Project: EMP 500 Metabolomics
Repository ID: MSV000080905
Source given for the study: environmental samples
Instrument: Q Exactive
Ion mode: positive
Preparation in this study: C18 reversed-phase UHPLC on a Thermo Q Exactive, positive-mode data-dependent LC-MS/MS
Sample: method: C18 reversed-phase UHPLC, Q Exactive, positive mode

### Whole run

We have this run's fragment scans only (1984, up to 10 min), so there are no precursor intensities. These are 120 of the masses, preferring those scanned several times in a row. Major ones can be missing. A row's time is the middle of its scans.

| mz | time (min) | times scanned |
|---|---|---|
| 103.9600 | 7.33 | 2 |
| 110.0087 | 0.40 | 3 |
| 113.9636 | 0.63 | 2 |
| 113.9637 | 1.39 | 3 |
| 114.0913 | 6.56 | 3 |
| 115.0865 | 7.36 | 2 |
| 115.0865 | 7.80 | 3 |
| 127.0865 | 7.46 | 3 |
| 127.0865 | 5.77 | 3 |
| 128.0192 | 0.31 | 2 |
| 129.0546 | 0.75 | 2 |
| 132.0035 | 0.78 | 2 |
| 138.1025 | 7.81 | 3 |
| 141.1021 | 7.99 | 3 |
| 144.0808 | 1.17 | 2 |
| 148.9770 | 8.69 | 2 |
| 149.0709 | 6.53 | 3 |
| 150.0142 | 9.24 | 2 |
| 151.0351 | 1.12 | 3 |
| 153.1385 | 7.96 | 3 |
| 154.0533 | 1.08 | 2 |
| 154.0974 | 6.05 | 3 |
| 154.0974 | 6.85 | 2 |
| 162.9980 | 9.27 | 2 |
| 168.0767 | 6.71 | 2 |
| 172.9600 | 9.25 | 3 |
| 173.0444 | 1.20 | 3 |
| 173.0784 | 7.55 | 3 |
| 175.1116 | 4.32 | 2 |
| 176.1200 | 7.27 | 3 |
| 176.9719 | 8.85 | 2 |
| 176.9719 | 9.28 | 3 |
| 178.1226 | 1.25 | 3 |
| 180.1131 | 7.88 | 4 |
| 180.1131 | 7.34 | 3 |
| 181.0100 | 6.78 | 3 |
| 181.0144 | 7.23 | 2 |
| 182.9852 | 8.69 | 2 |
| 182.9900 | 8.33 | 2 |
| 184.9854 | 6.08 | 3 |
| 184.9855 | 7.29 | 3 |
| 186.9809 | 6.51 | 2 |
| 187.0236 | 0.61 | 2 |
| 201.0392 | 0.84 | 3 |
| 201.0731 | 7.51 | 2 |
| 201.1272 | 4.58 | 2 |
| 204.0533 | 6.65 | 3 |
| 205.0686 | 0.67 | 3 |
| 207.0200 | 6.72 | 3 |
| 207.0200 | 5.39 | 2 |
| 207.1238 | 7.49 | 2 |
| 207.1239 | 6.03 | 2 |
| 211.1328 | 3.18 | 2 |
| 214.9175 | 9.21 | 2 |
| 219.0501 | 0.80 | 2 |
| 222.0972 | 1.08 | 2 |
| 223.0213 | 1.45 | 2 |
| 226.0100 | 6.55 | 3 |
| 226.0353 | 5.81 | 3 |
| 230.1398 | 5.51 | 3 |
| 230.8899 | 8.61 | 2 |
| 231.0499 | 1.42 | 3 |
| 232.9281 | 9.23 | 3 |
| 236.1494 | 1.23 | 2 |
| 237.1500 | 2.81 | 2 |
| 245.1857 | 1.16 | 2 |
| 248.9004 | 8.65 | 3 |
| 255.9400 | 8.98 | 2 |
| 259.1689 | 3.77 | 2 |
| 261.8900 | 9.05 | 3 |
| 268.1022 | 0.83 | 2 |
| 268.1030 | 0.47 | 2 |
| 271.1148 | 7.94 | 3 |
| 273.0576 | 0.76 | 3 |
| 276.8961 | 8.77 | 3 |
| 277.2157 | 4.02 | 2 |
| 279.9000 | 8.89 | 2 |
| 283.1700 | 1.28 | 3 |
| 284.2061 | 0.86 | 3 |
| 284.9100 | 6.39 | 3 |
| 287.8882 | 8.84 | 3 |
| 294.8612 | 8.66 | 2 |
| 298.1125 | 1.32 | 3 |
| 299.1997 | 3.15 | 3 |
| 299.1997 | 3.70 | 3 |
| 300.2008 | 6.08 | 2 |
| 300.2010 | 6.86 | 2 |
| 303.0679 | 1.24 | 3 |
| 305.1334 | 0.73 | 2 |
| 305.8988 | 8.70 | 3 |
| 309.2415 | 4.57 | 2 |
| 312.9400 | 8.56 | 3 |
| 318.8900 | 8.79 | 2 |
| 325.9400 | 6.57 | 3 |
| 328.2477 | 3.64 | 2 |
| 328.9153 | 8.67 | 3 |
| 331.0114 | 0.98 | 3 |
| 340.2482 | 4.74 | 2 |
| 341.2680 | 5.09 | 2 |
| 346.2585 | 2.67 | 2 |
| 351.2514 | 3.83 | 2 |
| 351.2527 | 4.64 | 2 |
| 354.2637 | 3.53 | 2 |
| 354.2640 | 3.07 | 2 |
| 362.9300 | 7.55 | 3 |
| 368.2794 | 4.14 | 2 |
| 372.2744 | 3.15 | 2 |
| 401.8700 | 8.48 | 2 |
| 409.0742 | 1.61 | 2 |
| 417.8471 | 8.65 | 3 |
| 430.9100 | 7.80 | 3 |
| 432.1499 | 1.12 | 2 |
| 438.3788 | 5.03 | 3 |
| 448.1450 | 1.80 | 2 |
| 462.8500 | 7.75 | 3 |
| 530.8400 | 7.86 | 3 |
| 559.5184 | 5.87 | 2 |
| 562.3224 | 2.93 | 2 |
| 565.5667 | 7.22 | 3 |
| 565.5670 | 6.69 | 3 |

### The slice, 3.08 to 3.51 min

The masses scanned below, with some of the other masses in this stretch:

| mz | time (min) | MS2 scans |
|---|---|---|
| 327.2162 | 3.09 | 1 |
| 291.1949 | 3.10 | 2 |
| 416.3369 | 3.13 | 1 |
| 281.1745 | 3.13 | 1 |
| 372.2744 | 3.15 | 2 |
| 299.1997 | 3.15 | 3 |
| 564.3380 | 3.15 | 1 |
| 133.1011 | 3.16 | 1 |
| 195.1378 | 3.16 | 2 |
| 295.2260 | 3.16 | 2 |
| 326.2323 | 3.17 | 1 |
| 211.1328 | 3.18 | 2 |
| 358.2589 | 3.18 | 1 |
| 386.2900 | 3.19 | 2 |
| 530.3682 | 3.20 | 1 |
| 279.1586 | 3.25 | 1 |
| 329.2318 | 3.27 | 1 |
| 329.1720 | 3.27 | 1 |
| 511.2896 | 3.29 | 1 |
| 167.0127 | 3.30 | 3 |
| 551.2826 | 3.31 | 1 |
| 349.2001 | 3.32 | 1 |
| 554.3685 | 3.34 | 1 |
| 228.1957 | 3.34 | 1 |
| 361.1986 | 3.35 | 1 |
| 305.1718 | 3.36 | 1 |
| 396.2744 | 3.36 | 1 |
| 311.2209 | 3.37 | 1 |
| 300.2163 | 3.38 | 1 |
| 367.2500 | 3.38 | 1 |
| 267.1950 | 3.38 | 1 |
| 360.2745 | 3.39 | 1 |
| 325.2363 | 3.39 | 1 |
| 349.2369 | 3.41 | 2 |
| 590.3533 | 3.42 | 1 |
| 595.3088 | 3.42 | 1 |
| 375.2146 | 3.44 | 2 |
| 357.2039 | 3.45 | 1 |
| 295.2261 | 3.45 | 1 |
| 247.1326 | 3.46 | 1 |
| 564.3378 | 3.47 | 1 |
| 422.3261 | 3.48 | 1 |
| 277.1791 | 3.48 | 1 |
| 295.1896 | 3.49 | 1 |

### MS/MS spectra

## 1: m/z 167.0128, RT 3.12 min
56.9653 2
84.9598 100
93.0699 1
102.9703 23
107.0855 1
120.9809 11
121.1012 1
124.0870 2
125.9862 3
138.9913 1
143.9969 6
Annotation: Likely inorganic or metal-containing ion. Estimated probability 0.80.

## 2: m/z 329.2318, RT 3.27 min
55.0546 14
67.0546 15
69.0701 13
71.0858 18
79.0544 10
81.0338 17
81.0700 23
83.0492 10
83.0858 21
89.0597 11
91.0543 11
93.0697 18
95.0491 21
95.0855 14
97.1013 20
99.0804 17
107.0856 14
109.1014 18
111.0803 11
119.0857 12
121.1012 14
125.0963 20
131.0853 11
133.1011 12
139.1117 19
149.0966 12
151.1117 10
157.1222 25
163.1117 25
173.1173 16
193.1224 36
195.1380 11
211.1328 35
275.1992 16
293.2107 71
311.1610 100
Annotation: Likely formula C18H32O5 ([M+H]+, ion C18H33O5+). Estimated probability 0.81.
Assigned peaks:
m/z 55.0546 C4H7+
m/z 67.0546 C5H7+
m/z 69.0701 C5H9+
m/z 71.0858 C5H11+
m/z 79.0544 C6H7+
m/z 81.0338 C5H5O+
m/z 81.0700 C6H9+
m/z 83.0492 C5H7O+
m/z 83.0858 C6H11+
m/z 91.0543 C7H7+
m/z 93.0697 C7H9+
m/z 95.0491 C6H7O+
m/z 95.0855 C7H11+
m/z 97.1013 C7H13+
m/z 99.0804 C6H11O+
m/z 107.0856 C8H11+
m/z 109.1014 C8H13+
m/z 111.0803 C7H11O+
m/z 119.0857 C9H11+
m/z 121.1012 C9H13+
m/z 125.0963 C8H13O+
m/z 131.0853 C10H11+
m/z 133.1011 C10H13+
m/z 139.1117 C9H15O+
m/z 149.0966 C10H13O+
m/z 151.1117 C10H15O+
m/z 157.1222 C9H17O2+
m/z 163.1117 C11H15O+
m/z 173.1173 C9H17O3+
m/z 195.1380 C12H19O2+
m/z 211.1328 C12H19O3+
m/z 275.1992 C18H27O2+
m/z 293.2107 C18H29O3+

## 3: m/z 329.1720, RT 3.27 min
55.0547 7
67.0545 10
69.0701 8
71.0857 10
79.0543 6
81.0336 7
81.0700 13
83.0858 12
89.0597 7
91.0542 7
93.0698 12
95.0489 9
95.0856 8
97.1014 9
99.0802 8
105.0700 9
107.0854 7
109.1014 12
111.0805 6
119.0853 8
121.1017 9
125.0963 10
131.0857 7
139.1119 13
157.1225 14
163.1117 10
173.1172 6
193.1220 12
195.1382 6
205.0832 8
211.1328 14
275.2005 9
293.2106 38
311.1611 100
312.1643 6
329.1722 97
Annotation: Best ion formula, uncertain: C18H26NaO4+. Estimated probability 0.83.
Assigned peaks:
m/z 55.0547 C4H7+
m/z 67.0545 C5H7+
m/z 69.0701 C5H9+
m/z 71.0857 C5H11+
m/z 79.0543 C6H7+
m/z 81.0336 C5H5O+
m/z 81.0700 C6H9+
m/z 83.0858 C6H11+
m/z 91.0542 C7H7+
m/z 93.0698 C7H9+
m/z 95.0489 C6H7O+
m/z 95.0856 C7H11+
m/z 97.1014 C7H13+
m/z 99.0802 C6H11O+
m/z 105.0700 C8H9+
m/z 107.0854 C8H11+
m/z 109.1014 C8H13+
m/z 111.0805 C7H11O+
m/z 119.0853 C9H11+
m/z 121.1017 C9H13+
m/z 125.0963 C8H13O+
m/z 131.0857 C10H11+
m/z 139.1119 C9H15O+
m/z 157.1225 C9H17O2+
m/z 163.1117 C11H15O+
m/z 173.1172 C9H17O3+
m/z 193.1220 C12H17O2+
m/z 195.1382 C12H19O2+
m/z 205.0832 C10H14NaO3+
m/z 211.1328 C12H19O3+
m/z 311.1611 C18H24NaO3+
m/z 329.1722 C18H26NaO4+ precursor

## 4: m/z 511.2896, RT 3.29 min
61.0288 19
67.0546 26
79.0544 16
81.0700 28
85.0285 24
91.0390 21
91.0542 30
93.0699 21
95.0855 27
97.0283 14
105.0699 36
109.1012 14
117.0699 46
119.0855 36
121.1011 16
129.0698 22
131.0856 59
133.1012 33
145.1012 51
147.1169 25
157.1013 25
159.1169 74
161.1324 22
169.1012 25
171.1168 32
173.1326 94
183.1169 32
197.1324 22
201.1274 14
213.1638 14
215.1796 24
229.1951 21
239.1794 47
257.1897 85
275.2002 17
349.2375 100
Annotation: Tentatively the lipid MGMG 18:5 (C27H42O9, [M+H]+). Estimated probability 0.67.
Assigned peaks:
m/z 61.0288 C2H5O2+
m/z 67.0546 C5H7+
m/z 79.0544 C6H7+
m/z 81.0700 C6H9+
m/z 85.0285 C4H5O2+
m/z 91.0390 C3H7O3+
m/z 91.0542 C7H7+
m/z 93.0699 C7H9+
m/z 95.0855 C7H11+
m/z 97.0283 C5H5O2+
m/z 105.0699 C8H9+
m/z 109.1012 C8H13+
m/z 117.0699 C9H9+
m/z 119.0855 C9H11+
m/z 121.1011 C9H13+
m/z 129.0698 C10H9+
m/z 131.0856 C10H11+
m/z 133.1012 C10H13+
m/z 145.1012 C11H13+
m/z 147.1169 C11H15+
m/z 157.1013 C12H13+
m/z 159.1169 C12H15+
m/z 161.1324 C12H17+
m/z 169.1012 C13H13+
m/z 171.1168 C13H15+
m/z 173.1326 C13H17+
m/z 183.1169 C14H15+
m/z 197.1324 C15H17+
m/z 201.1274 C14H17O+
m/z 213.1638 C16H21+
m/z 215.1796 C16H23+
m/z 229.1951 C17H25+
m/z 239.1794 C18H23+
m/z 257.1897 C18H25O+
m/z 275.2002 C18H27O2+
m/z 349.2375 C21H33O4+

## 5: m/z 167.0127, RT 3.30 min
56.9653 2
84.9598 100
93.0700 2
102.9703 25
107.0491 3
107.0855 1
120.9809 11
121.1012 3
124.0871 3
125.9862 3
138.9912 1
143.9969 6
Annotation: Likely inorganic or metal-containing ion. Estimated probability 0.80.

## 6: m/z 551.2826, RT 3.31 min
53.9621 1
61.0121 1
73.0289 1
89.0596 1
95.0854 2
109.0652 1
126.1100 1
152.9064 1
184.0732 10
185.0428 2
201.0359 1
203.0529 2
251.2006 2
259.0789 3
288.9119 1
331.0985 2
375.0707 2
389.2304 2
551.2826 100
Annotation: Precursor loses C6H10O5 to 389.2304. Low-mass fragments fit 109.0652 C7H9O+, 95.0854 C7H11+, 89.0596 C4H9O2+, 73.0289 C3H5O2+. Ranked ion formulas (unconfirmed): C27H44NaO10+, score 0.17. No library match.

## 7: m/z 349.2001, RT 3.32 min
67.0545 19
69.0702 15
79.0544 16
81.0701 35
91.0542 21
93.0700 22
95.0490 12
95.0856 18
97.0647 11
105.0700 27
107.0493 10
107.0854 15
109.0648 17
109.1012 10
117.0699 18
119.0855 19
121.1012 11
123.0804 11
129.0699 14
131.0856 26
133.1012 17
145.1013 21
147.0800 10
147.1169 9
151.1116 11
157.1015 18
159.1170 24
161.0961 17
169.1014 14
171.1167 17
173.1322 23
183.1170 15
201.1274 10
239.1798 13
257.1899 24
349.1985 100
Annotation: Ranked ion formulas (unconfirmed): C20H29O5+, score 0.87. If C20H29O5+: assigned product ions: 257.1899 C18H25O+, 239.1798 C18H23+, 201.1274 C14H17O+, 183.1170 C14H15+, 173.1322 C13H17+, 171.1167 C13H15+, 169.1014 C13H13+, 161.0961 C11H13O+, 159.1170 C12H15+, 157.1015 C12H13+, 151.1116 C10H15O+, 147.1169 C11H15+, 147.0800 C10H11O+, 145.1013 C11H13+, 133.1012 C10H13+, 131.0856 C10H11+, 129.0699 C10H9+, 123.0804 C8H11O+, 121.1012 C9H13+, 119.0855 C9H11+, 117.0699 C9H9+, 109.1012 C8H13+, 109.0648 C7H9O+, 107.0854 C8H11+, 107.0493 C7H7O+, 105.0700 C8H9+, 97.0647 C6H9O+, 95.0856 C7H11+, 95.0490 C6H7O+, 93.0700 C7H9+, 91.0542 C7H7+, 81.0701 C6H9+, 79.0544 C6H7+, 69.0702 C5H9+, 67.0545 C5H7+. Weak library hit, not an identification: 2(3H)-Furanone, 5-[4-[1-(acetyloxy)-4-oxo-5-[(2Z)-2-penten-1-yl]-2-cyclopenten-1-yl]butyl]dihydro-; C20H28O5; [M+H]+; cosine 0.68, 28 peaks.

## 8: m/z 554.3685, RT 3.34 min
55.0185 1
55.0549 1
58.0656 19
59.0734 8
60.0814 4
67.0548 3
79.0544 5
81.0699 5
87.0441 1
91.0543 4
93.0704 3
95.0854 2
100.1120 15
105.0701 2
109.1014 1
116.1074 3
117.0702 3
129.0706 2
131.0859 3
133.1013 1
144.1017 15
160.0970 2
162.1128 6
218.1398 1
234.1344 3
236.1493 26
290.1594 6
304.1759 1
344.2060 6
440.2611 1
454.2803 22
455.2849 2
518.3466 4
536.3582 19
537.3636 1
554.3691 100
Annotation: Likely formula C30H51NO8 ([M+H]+, ion C30H52NO8+). Estimated probability 0.79.
Assigned peaks:
m/z 55.0185 C3H3O+
m/z 55.0549 C4H7+
m/z 58.0656 C3H8N+
m/z 60.0814 C3H10N+
m/z 67.0548 C5H7+
m/z 79.0544 C6H7+
m/z 81.0699 C6H9+
m/z 87.0441 C4H7O2+
m/z 91.0543 C7H7+
m/z 93.0704 C7H9+
m/z 95.0854 C7H11+
m/z 100.1120 C6H14N+
m/z 105.0701 C8H9+
m/z 109.1014 C8H13+
m/z 116.1074 C6H14NO+
m/z 117.0702 C9H9+
m/z 129.0706 C10H9+
m/z 131.0859 C10H11+
m/z 133.1013 C10H13+
m/z 144.1017 C7H14NO2+
m/z 160.0970 C7H14NO3+
m/z 162.1128 C7H16NO3+
m/z 218.1398 C10H20NO4+
m/z 234.1344 C10H20NO5+
m/z 236.1493 C10H22NO5+
m/z 290.1594 C13H24NO6+
m/z 304.1759 C14H26NO6+
m/z 344.2060 C17H30NO6+
m/z 454.2803 C24H40NO7+
m/z 518.3466 C30H48NO6+
m/z 536.3582 C30H50NO7+
m/z 554.3691 C30H52NO8+ precursor

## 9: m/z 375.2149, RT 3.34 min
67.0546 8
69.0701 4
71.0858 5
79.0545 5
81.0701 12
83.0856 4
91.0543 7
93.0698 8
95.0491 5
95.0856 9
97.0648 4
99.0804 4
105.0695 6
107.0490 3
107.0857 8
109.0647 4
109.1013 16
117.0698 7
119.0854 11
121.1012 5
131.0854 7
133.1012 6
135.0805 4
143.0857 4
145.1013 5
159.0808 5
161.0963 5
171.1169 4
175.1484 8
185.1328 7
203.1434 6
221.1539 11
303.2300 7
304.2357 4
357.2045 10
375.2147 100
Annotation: Ion formula C20H32NaO5+; adduct and structure open. Estimated probability 0.92.
Assigned peaks:
m/z 67.0546 C5H7+
m/z 69.0701 C5H9+
m/z 71.0858 C5H11+
m/z 79.0545 C6H7+
m/z 81.0701 C6H9+
m/z 83.0856 C6H11+
m/z 91.0543 C7H7+
m/z 93.0698 C7H9+
m/z 95.0491 C6H7O+
m/z 95.0856 C7H11+
m/z 97.0648 C6H9O+
m/z 99.0804 C6H11O+
m/z 105.0695 C8H9+
m/z 107.0490 C7H7O+
m/z 107.0857 C8H11+
m/z 109.0647 C7H9O+
m/z 109.1013 C8H13+
m/z 117.0698 C9H9+
m/z 119.0854 C9H11+
m/z 121.1012 C9H13+
m/z 131.0854 C10H11+
m/z 133.1012 C10H13+
m/z 135.0805 C9H11O+
m/z 143.0857 C11H11+
m/z 145.1013 C11H13+
m/z 159.0808 C11H11O+
m/z 161.0963 C11H13O+
m/z 171.1169 C13H15+
m/z 175.1484 C13H19+
m/z 185.1328 C14H17+
m/z 203.1434 C14H19O+
m/z 221.1539 C14H21O2+
m/z 303.2300 C18H32NaO2+
m/z 357.2045 C20H30NaO4+
m/z 375.2147 C20H32NaO5+ precursor

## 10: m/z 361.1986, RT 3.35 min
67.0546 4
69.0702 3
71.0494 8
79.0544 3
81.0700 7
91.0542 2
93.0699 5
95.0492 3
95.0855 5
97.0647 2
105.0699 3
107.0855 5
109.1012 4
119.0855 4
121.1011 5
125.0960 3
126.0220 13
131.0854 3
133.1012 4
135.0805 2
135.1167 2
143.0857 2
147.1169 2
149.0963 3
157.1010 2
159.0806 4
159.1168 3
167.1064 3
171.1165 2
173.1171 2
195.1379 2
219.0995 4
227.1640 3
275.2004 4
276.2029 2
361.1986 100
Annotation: Low-mass fragments fit 171.1165 C13H15+, 159.1168 C12H15+, 157.1010 C12H13+, 149.0963 C10H13O+, 147.1169 C11H15+, 143.0857 C11H11+, 135.1167 C10H15+, 135.0805 C9H11O+, 133.1012 C10H13+, 131.0854 C10H11+, 121.1011 C9H13+, 119.0855 C9H11+, 109.1012 C8H13+, 107.0855 C8H11+, 105.0699 C8H9+, 95.0855 C7H11+, 95.0492 C6H7O+, 93.0699 C7H9+, 91.0542 C7H7+, 81.0700 C6H9+, 79.0544 C6H7+, 71.0494 C4H7O+, 69.0702 C5H9+, 67.0546 C5H7+. No formula scored well. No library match.

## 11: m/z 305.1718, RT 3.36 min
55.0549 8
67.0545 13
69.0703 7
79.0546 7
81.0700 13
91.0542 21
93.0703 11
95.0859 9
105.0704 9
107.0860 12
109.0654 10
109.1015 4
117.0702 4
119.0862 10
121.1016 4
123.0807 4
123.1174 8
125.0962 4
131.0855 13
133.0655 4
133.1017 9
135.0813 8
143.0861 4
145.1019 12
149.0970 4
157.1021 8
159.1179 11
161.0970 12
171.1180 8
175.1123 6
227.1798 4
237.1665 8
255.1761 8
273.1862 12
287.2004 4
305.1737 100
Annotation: Best ion formula, uncertain: C16H26NaO4+. Estimated probability 0.82.
Assigned peaks:
m/z 55.0549 C4H7+
m/z 67.0545 C5H7+
m/z 69.0703 C5H9+
m/z 79.0546 C6H7+
m/z 81.0700 C6H9+
m/z 91.0542 C7H7+
m/z 93.0703 C7H9+
m/z 95.0859 C7H11+
m/z 105.0704 C8H9+
m/z 107.0860 C8H11+
m/z 109.0654 C7H9O+
m/z 109.1015 C8H13+
m/z 117.0702 C9H9+
m/z 119.0862 C9H11+
m/z 121.1016 C9H13+
m/z 123.0807 C8H11O+
m/z 123.1174 C9H15+
m/z 125.0962 C8H13O+
m/z 131.0855 C10H11+
m/z 133.0655 C9H9O+
m/z 133.1017 C10H13+
m/z 135.0813 C9H11O+
m/z 143.0861 C11H11+
m/z 145.1019 C11H13+
m/z 149.0970 C10H13O+
m/z 157.1021 C12H13+
m/z 161.0970 C11H13O+
m/z 175.1123 C12H15O+
m/z 305.1737 C16H26NaO4+ precursor

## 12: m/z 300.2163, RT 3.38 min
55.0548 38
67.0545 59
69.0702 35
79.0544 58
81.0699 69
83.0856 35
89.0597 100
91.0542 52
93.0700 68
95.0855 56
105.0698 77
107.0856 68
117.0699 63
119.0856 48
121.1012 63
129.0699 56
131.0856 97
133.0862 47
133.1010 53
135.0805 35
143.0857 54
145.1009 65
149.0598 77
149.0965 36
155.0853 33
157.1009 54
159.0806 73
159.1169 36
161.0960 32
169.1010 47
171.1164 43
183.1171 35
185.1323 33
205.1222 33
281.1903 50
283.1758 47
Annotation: Best ion formula, uncertain: C16H30NO4+. Estimated probability 0.70.
Assigned peaks:
m/z 55.0548 C4H7+
m/z 67.0545 C5H7+
m/z 69.0702 C5H9+
m/z 79.0544 C6H7+
m/z 81.0699 C6H9+
m/z 83.0856 C6H11+
m/z 91.0542 C7H7+
m/z 93.0700 C7H9+
m/z 95.0855 C7H11+
m/z 105.0698 C8H9+
m/z 107.0856 C8H11+
m/z 117.0699 C9H9+
m/z 119.0856 C9H11+
m/z 121.1012 C9H13+
m/z 129.0699 C10H9+
m/z 131.0856 C10H11+
m/z 133.1010 C10H13+
m/z 135.0805 C9H11O+
m/z 143.0857 C11H11+
m/z 145.1009 C11H13+
m/z 149.0598 C9H9O2+
m/z 149.0965 C10H13O+
m/z 155.0853 C12H11+
m/z 157.1009 C12H13+
m/z 159.0806 C11H11O+
m/z 159.1169 C12H15+
m/z 161.0960 C11H13O+
m/z 169.1010 C13H13+
m/z 171.1164 C13H15+
m/z 183.1171 C14H15+
m/z 185.1323 C14H17+
m/z 205.1222 C13H17O2+

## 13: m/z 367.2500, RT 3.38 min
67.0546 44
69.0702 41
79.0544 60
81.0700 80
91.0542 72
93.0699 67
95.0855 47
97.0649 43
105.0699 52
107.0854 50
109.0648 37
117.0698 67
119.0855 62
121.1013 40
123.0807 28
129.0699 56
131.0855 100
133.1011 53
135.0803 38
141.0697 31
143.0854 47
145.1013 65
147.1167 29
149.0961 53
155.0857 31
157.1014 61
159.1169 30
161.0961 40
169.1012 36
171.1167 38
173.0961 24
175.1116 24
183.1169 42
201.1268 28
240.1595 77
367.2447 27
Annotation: Low-mass fragments fit 159.1169 C12H15+, 157.1014 C12H13+, 155.0857 C12H11+, 147.1167 C11H15+, 145.1013 C11H13+, 143.0854 C11H11+, 141.0697 C11H9+, 133.1011 C10H13+, 131.0855 C10H11+, 129.0699 C10H9+, 123.0807 C8H11O+, 121.1013 C9H13+, 119.0855 C9H11+, 117.0698 C9H9+, 107.0854 C8H11+, 105.0699 C8H9+, 97.0649 C6H9O+, 95.0855 C7H11+, 93.0699 C7H9+, 91.0542 C7H7+, 81.0700 C6H9+, 79.0544 C6H7+, 69.0702 C5H9+, 67.0546 C5H7+. No formula scored well. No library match.

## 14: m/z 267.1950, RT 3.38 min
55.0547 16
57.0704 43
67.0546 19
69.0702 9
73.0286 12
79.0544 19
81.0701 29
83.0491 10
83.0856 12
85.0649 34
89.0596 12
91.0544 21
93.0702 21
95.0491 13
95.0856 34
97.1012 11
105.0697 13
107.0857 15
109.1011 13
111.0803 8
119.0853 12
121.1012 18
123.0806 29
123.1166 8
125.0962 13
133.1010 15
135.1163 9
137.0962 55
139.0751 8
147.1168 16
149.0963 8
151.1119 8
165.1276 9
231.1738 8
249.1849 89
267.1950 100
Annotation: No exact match. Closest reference: FA 18:3;O ([M+H]+ 295.2268), shifted by -28.0313 (-C2H4). Ion C16H27O3+, neutral C16H26O3. The scaffold is a hypothesis.
Assigned peaks:
m/z 55.0547 C4H7+
m/z 57.0704 C4H9+
m/z 67.0546 C5H7+
m/z 69.0702 C5H9+
m/z 79.0544 C6H7+
m/z 81.0701 C6H9+
m/z 83.0491 C5H7O+
m/z 83.0856 C6H11+
m/z 85.0649 C5H9O+
m/z 91.0544 C7H7+
m/z 93.0702 C7H9+
m/z 95.0491 C6H7O+
m/z 95.0856 C7H11+
m/z 97.1012 C7H13+
m/z 105.0697 C8H9+
m/z 107.0857 C8H11+
m/z 109.1011 C8H13+
m/z 119.0853 C9H11+
m/z 121.1012 C9H13+
m/z 123.0806 C8H11O+
m/z 123.1166 C9H15+
m/z 125.0962 C8H13O+
m/z 133.1010 C10H13+
m/z 135.1163 C10H15+
m/z 137.0962 C9H13O+
m/z 147.1168 C11H15+
m/z 151.1119 C10H15O+
m/z 165.1276 C11H17O+
m/z 249.1849 C16H25O2+
m/z 267.1950 C16H27O3+ precursor

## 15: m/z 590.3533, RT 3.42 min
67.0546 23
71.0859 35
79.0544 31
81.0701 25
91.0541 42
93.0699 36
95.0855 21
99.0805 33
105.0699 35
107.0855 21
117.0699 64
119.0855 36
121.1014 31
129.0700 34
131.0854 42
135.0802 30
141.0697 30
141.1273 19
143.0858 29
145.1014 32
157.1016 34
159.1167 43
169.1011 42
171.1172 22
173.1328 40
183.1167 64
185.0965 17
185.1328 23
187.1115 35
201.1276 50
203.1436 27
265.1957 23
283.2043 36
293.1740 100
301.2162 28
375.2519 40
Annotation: Likely formula C29H48O11 ([M+NH4]+, ion C29H52NO11+). A better scan would help confirm this. Estimated probability 0.71.
Assigned peaks:
m/z 67.0546 C5H7+
m/z 71.0859 C5H11+
m/z 79.0544 C6H7+
m/z 81.0701 C6H9+
m/z 91.0541 C7H7+
m/z 93.0699 C7H9+
m/z 95.0855 C7H11+
m/z 99.0805 C6H11O+
m/z 105.0699 C8H9+
m/z 107.0855 C8H11+
m/z 117.0699 C9H9+
m/z 119.0855 C9H11+
m/z 121.1014 C9H13+
m/z 129.0700 C10H9+
m/z 131.0854 C10H11+
m/z 135.0802 C9H11O+
m/z 141.0697 C11H9+
m/z 141.1273 C9H17O+
m/z 143.0858 C11H11+
m/z 145.1014 C11H13+
m/z 157.1016 C12H13+
m/z 159.1167 C12H15+
m/z 169.1011 C13H13+
m/z 171.1172 C13H15+
m/z 173.1328 C13H17+
m/z 183.1167 C14H15+
m/z 185.0965 C13H13O+
m/z 185.1328 C14H17+
m/z 187.1115 C13H15O+
m/z 201.1276 C14H17O+
m/z 203.1436 C14H19O+
m/z 265.1957 C20H25+
m/z 283.2043 C20H27O+
m/z 293.1740 C17H25O4+
m/z 301.2162 C20H29O2+

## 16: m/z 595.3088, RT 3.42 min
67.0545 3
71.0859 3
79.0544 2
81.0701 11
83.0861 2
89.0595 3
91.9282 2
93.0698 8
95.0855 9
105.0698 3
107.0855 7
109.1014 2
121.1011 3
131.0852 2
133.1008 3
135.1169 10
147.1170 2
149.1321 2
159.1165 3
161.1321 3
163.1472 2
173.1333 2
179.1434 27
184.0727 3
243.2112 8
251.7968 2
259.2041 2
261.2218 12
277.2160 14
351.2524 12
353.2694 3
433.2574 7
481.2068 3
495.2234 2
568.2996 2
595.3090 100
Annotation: Elutes with scan 15, and together they fit one molecule, C29H48O11, as [M+NH4]+ there and [M+Na]+ here. From this scan alone: Precursor loses C6H10O5 to 433.2574. Low-mass fragments fit 173.1333 C13H17+, 161.1321 C12H17+, 159.1165 C12H15+, 149.1321 C11H17+, 147.1170 C11H15+, 135.1169 C10H15+, 133.1008 C10H13+, 131.0852 C10H11+, 121.1011 C9H13+, 109.1014 C8H13+, 107.0855 C8H11+, 105.0698 C8H9+, 95.0855 C7H11+, 93.0698 C7H9+, 89.0595 C4H9O2+, 83.0861 C6H11+, 81.0701 C6H9+, 79.0544 C6H7+, 71.0859 C5H11+, 67.0545 C5H7+. Ranked ion formulas (unconfirmed): C31H47O11+, score 0.36. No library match.

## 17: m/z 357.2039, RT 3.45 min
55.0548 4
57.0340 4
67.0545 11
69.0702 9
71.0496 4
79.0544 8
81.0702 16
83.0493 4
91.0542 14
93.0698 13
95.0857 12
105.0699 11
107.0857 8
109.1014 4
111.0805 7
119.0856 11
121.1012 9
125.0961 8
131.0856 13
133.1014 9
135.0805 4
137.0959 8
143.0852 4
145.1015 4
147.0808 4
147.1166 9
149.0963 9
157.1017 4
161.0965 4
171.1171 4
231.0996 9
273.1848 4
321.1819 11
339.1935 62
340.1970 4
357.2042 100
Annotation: Likely formula C20H30O4 ([M+Na]+, ion C20H30NaO4+). Estimated probability 0.78.
Assigned peaks:
m/z 55.0548 C4H7+
m/z 57.0340 C3H5O+
m/z 67.0545 C5H7+
m/z 69.0702 C5H9+
m/z 71.0496 C4H7O+
m/z 79.0544 C6H7+
m/z 81.0702 C6H9+
m/z 83.0493 C5H7O+
m/z 91.0542 C7H7+
m/z 93.0698 C7H9+
m/z 95.0857 C7H11+
m/z 105.0699 C8H9+
m/z 107.0857 C8H11+
m/z 109.1014 C8H13+
m/z 111.0805 C7H11O+
m/z 119.0856 C9H11+
m/z 121.1012 C9H13+
m/z 125.0961 C8H13O+
m/z 131.0856 C10H11+
m/z 133.1014 C10H13+
m/z 135.0805 C9H11O+
m/z 137.0959 C9H13O+
m/z 143.0852 C11H11+
m/z 145.1015 C11H13+
m/z 147.0808 C10H11O+
m/z 147.1166 C11H15+
m/z 149.0963 C10H13O+
m/z 157.1017 C12H13+
m/z 161.0965 C11H13O+
m/z 171.1171 C13H15+
m/z 231.0996 C12H16NaO3+
m/z 273.1848 C18H25O2+
m/z 339.1935 C20H28NaO3+
m/z 357.2042 C20H30NaO4+ precursor

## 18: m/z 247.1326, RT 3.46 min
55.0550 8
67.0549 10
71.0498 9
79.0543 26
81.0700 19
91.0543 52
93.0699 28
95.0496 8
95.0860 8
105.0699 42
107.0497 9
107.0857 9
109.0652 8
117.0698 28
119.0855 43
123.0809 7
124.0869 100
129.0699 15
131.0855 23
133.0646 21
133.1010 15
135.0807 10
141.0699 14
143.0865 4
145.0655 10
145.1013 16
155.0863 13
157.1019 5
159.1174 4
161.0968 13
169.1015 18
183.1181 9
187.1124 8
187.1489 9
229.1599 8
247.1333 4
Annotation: Ion formula C15H19O3+; adduct and structure open. Estimated probability 1.00.
Assigned peaks:
m/z 55.0550 C4H7+
m/z 67.0549 C5H7+
m/z 71.0498 C4H7O+
m/z 79.0543 C6H7+
m/z 81.0700 C6H9+
m/z 91.0543 C7H7+
m/z 93.0699 C7H9+
m/z 95.0496 C6H7O+
m/z 95.0860 C7H11+
m/z 105.0699 C8H9+
m/z 107.0497 C7H7O+
m/z 107.0857 C8H11+
m/z 109.0652 C7H9O+
m/z 117.0698 C9H9+
m/z 119.0855 C9H11+
m/z 123.0809 C8H11O+
m/z 129.0699 C10H9+
m/z 131.0855 C10H11+
m/z 133.0646 C9H9O+
m/z 133.1010 C10H13+
m/z 135.0807 C9H11O+
m/z 141.0699 C11H9+
m/z 143.0865 C11H11+
m/z 145.0655 C10H9O+
m/z 145.1013 C11H13+
m/z 155.0863 C12H11+
m/z 157.1019 C12H13+
m/z 159.1174 C12H15+
m/z 161.0968 C11H13O+
m/z 169.1015 C13H13+
m/z 187.1124 C13H15O+
m/z 247.1333 C15H19O3+ precursor

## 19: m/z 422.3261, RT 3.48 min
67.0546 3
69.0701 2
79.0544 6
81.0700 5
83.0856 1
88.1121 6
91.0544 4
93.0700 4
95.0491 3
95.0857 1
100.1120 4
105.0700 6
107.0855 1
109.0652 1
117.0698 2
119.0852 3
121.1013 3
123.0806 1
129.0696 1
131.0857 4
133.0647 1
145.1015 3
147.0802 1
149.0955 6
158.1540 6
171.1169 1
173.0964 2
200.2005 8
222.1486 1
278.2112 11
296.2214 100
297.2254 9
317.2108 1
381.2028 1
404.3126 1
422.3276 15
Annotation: Precursor ion composition C25H44NO4+; no structure assigned.
Assigned peaks:
m/z 79.0544 C6H7+
m/z 81.0700 C6H9+
m/z 88.1121 C5H14N+
m/z 105.0700 C8H9+
m/z 149.0955 C10H13O+
m/z 158.1540 C9H20NO+
m/z 200.2005 C12H26NO+
m/z 278.2112 C17H28NO2+
m/z 296.2214 C17H30NO3+
m/z 422.3276 C25H44NO4+ precursor

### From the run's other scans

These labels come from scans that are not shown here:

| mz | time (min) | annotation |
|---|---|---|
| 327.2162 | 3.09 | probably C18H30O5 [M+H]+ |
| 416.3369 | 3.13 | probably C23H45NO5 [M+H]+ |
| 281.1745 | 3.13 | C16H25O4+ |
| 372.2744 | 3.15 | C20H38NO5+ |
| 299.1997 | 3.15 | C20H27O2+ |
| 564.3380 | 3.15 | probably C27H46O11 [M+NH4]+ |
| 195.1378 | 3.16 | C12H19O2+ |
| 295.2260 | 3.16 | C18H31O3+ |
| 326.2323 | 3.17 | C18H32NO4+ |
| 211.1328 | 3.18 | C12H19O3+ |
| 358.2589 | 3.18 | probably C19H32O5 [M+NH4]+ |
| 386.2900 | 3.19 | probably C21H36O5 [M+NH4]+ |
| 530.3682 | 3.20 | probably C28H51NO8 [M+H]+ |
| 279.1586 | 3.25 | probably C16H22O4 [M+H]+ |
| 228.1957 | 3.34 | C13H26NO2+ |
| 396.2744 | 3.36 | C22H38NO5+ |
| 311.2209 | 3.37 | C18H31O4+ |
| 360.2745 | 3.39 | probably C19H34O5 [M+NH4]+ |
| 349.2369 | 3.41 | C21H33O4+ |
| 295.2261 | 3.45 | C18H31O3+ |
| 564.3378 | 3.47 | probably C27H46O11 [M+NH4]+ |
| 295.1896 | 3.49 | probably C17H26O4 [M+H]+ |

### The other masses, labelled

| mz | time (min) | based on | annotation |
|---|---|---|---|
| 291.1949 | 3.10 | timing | probably [M+H-2H2O]+ of the molecule that gives 327.2162 (C18H30O5) |
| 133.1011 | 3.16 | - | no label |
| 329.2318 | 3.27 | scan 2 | probably C18H32O5 [M+H]+ |
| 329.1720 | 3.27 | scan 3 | tentatively C18H26NaO4+ |
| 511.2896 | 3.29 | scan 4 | tentatively MGMG 18:5, C27H42O9 [M+H]+ |
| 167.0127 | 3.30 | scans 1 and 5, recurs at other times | probably an inorganic or metal-containing ion (perhaps background, or a peak's tail) |
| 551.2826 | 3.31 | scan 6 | no label |
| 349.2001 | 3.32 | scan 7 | no label |
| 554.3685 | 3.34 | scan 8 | probably C30H51NO8 [M+H]+ |
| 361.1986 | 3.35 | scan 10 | no label |
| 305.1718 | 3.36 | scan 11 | tentatively C16H26NaO4+ |
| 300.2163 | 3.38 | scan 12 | tentatively C16H30NO4+ |
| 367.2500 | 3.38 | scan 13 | no label |
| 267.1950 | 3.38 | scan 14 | probably C16H26O3 [M+H]+ |
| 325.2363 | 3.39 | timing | probably [M+H-H2O]+ of the molecule that gives 360.2745 (C19H34O5) |
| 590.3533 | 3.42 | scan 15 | probably C29H48O11 [M+NH4]+ |
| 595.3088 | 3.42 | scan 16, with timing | probably [M+Na]+ of the molecule that gives 590.3533 (C29H48O11) |
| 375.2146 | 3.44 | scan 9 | C20H32NaO5+ |
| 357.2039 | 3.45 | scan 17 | probably C20H30O4 [M+Na]+ |
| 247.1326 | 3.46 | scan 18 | C15H19O3+ |
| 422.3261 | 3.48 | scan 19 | C25H44NO4+ |
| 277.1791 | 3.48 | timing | probably [M+H-H2O]+ of the molecule that gives 295.1896 (C17H26O4) |

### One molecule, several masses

- At 3.09 min, 2 masses probably come from one molecule, C18H30O5: 327.2162 [M+H]+ and 291.1949 [M+H-2H2O]+.
- At 3.39 min, 2 masses probably come from one molecule, C19H34O5: 360.2745 [M+NH4]+ and 325.2363 [M+H-H2O]+.
- At 3.42 min, 2 masses probably come from one molecule, C29H48O11: 590.3533 [M+NH4]+ and 595.3088 [M+Na]+.
- At 3.49 min, 2 masses probably come from one molecule, C17H26O4: 295.1896 [M+H]+ and 277.1791 [M+H-H2O]+.